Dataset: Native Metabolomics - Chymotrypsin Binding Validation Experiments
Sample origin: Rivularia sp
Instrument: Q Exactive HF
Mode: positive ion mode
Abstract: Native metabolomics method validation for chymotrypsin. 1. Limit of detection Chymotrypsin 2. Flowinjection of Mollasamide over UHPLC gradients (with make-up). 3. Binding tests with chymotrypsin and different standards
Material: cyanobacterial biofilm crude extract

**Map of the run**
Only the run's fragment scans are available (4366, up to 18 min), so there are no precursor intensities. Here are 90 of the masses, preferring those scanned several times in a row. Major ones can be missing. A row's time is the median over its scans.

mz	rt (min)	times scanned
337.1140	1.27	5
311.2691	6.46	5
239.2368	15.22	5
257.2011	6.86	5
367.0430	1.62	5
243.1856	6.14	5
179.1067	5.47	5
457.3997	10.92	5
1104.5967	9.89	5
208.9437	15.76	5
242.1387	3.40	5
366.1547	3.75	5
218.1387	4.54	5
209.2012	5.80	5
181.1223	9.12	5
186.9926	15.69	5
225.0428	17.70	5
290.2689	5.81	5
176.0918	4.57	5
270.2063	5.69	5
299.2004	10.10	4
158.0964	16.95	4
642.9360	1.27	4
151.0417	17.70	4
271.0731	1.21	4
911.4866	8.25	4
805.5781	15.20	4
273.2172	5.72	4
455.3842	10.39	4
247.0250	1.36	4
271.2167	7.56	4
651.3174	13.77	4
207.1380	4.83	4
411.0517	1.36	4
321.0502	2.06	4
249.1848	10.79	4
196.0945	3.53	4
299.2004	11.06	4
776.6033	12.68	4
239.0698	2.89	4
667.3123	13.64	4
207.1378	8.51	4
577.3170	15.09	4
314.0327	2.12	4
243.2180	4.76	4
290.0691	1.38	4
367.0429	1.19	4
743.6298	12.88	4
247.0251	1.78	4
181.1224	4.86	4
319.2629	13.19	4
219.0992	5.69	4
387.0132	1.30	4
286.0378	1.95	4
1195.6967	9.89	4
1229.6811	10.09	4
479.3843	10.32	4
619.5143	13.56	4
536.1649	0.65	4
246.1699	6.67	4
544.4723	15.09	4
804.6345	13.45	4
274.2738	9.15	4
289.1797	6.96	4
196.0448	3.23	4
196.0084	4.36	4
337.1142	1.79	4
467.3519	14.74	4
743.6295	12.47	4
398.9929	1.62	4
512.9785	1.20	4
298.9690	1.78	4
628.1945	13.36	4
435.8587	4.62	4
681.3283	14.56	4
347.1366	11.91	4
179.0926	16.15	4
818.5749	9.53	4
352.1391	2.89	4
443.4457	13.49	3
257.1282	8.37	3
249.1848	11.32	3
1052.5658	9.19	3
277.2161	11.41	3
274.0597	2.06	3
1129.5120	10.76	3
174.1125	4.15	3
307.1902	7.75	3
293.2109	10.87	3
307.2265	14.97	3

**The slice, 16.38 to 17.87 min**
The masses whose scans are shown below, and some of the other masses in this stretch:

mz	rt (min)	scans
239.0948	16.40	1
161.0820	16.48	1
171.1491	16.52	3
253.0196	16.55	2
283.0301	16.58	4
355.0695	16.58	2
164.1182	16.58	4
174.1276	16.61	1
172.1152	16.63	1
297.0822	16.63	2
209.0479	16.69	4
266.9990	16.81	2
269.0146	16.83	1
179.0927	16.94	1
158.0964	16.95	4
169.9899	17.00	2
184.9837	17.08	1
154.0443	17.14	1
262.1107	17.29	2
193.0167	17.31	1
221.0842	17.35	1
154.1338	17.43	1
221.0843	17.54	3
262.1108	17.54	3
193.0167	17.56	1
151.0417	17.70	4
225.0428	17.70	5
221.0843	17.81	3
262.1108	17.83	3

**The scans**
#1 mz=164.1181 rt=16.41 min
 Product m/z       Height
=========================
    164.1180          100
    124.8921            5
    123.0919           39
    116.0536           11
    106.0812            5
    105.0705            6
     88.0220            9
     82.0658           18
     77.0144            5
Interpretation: The ion is C9H14N3+.
Annotated peaks: 164.1180: C9H14N3+ precursor; 123.0919: C7H11N2+ (loss of C2H3N); 105.0705: C8H9+ (loss of CH5N3); 82.0658: C5H8N+ (loss of C4H6N2); 77.0144: C4HN2+ (loss of C5H13N)

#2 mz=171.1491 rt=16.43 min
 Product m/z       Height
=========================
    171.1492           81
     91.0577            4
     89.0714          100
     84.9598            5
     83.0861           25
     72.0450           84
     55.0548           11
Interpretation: Likely formula C9H18N2O ([M+H]+, ion C9H19N2O+).
Structure candidates for C9H18N2O [M+H]+, most likely first: 3-Cyclohexyl-1,1-dimethylurea, CN(C)C(=O)NC1CCCCC1 (0.14); not listed (0.86)
Annotated peaks: 171.1492: C9H19N2O+ precursor; 89.0714: C3H9N2O+ (loss of C6H10); 83.0861: C6H11+ (loss of C3H8N2O); 72.0450: C3H6NO+ (loss of C6H13N); 55.0548: C4H7+ (loss of C5H12N2O)

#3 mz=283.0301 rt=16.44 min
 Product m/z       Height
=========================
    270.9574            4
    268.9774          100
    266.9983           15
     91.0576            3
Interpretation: Likely inorganic or metal-containing ion.

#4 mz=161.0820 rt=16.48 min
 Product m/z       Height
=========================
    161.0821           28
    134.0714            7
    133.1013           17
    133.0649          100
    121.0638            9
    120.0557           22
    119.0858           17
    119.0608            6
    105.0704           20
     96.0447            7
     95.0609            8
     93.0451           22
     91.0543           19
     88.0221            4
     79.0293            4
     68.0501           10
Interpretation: Likely formula C8H8N4 ([M+H]+, ion C8H9N4+).

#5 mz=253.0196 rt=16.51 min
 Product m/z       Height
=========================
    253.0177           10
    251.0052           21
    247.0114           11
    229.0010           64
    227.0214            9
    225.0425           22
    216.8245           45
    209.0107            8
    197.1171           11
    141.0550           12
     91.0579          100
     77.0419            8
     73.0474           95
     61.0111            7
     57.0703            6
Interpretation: Likely iron adduct ion: FeC7H17O4S+.

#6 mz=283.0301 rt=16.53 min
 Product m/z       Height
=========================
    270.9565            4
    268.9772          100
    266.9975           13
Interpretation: Likely inorganic or metal-containing ion.

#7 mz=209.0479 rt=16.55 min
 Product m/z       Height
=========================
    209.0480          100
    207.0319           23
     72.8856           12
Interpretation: Likely siloxane background ion. A better scan would help confirm this.

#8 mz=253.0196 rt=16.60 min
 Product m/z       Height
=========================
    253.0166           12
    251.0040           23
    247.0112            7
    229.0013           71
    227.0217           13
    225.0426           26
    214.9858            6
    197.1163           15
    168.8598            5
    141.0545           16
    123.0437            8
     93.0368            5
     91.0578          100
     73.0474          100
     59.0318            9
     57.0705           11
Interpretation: Likely iron adduct ion: FeC7H17O4S+.

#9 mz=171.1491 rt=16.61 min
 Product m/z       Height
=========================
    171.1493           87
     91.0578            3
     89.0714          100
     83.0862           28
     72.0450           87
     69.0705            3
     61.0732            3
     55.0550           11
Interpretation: Likely formula C9H18N2O ([M+H]+, ion C9H19N2O+).
Structure candidates for C9H18N2O [M+H]+, most likely first: 3-Cyclohexyl-1,1-dimethylurea, CN(C)C(=O)NC1CCCCC1 (0.14); not listed (0.86)
Annotated peaks: 171.1493: C9H19N2O+ precursor; 89.0714: C3H9N2O+ (loss of C6H10); 83.0862: C6H11+ (loss of C3H8N2O); 72.0450: C3H6NO+ (loss of C6H13N); 55.0550: C4H7+ (loss of C5H12N2O)

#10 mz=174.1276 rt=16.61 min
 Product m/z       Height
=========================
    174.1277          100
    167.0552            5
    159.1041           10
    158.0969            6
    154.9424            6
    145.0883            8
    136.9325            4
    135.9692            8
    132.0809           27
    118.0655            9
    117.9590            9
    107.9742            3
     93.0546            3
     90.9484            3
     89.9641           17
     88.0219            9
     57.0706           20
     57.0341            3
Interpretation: Likely 2,2,4-Trimethyl-1,2-dihydroquinoline, CC1=CC(C)(C)Nc2ccccc21 (C12H15N, [M+H]+).
Structure candidates for C12H15N [M+H]+, most likely first: 2,2,4-Trimethyl-1,2-dihydroquinoline, CC1=CC(C)(C)Nc2ccccc21 (0.72); 3-tert-butyl-1H-indole, CC(C)(C)c1c[nH]c2ccccc12 (0.06); 2-tert-butyl-3H-indole, CC(C)(C)C1=Nc2ccccc2C1 (0.04); not listed (0.18)
Annotated peaks: 174.1277: C12H16N+ precursor; 159.1041: C11H13N+•; 158.0969: C11H12N+ (loss of CH4); 145.0883: C10H11N+•; 132.0809: C9H10N+ (loss of C3H6); 118.0655: C8H8N+ (loss of C4H8); 57.0706: C4H9+ (loss of C8H7N)

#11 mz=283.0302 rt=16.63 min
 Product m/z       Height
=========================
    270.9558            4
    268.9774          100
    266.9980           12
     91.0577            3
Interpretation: Likely inorganic or metal-containing ion.

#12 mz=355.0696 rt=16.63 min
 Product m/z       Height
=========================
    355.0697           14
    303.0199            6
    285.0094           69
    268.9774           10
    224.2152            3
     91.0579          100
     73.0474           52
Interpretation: Likely siloxane background ion.

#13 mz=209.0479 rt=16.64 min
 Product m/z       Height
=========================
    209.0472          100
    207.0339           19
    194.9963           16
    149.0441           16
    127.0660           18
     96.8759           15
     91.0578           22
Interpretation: Likely siloxane background ion. A better scan would help confirm this.

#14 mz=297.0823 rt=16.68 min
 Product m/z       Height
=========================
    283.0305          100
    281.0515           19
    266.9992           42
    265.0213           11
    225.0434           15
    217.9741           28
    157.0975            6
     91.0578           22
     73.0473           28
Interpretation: Likely iron adduct ion: FeC10H25O4S+.

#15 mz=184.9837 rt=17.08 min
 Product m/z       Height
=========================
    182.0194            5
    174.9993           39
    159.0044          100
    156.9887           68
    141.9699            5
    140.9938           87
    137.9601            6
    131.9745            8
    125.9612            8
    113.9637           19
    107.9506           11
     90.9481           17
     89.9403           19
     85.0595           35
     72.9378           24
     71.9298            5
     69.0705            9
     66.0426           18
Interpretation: Losses from the precursor: CO to 156.9887, CO2 to 140.9938.

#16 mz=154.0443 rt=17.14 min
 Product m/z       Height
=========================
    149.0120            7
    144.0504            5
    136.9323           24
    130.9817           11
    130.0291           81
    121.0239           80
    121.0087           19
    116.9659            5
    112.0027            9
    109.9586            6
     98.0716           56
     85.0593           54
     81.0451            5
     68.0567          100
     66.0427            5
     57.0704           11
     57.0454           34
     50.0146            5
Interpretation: Low-mass fragments fit 81.0451 C4H5N2+.

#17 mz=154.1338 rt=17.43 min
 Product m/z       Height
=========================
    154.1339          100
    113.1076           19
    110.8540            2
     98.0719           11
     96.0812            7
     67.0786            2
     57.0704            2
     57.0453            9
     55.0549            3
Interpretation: The ion is C8H16N3+.
Annotated peaks: 154.1339: C8H16N3+ precursor; 113.1076: C6H13N2+ (loss of C2H3N); 98.0719: C4H8N3+ (loss of C4H8); 96.0812: C6H10N+ (loss of C2H6N2); 57.0704: C4H9+ (loss of C4H7N3); 57.0453: C2H5N2+ (loss of C6H11N); 55.0549: C4H7+ (loss of C4H9N3)

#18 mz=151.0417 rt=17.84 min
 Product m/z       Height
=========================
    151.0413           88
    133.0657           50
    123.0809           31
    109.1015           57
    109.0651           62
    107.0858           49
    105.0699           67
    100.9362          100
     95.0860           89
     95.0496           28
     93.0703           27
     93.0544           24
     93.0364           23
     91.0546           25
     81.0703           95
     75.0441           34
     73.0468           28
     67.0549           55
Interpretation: Low-mass fragments fit 93.0544 C3H9O3+, 75.0441 C3H7O2+.

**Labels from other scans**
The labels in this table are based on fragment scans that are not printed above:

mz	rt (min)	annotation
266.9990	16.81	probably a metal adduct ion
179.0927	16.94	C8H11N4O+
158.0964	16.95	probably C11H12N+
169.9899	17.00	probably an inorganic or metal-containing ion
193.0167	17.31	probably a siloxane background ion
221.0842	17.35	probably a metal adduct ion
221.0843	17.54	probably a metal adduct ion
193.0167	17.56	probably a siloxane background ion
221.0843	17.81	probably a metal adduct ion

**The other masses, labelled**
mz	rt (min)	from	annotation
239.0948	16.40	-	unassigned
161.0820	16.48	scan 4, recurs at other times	probably C8H8N4 [M+H]+ (perhaps background, or a peak's tail)
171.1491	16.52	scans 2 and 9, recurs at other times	probably C9H18N2O [M+H]+ (perhaps background, or a peak's tail)
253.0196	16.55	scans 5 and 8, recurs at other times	probably an iron adduct ion (perhaps background, or a peak's tail)
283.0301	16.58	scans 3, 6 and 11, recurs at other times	probably an inorganic or metal-containing ion (perhaps background, or a peak's tail)
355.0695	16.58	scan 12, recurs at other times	probably a siloxane background ion (perhaps background, or a peak's tail)
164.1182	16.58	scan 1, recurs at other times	C9H14N3+ (perhaps background, or a peak's tail)
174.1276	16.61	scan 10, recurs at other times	likely 2,2,4-Trimethyl-1,2-dihydroquinoline, C12H15N [M+H]+, usually a lab contaminant (perhaps background, or a peak's tail)
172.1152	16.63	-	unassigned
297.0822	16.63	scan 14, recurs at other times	probably an iron adduct ion (perhaps background, or a peak's tail)
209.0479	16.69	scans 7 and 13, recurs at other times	probably a siloxane background ion (perhaps background, or a peak's tail)
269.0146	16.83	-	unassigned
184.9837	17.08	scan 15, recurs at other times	unassigned (perhaps background, or a peak's tail)
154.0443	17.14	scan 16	unassigned
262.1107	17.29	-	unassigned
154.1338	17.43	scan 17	C8H16N3+
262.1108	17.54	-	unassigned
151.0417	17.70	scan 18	unassigned
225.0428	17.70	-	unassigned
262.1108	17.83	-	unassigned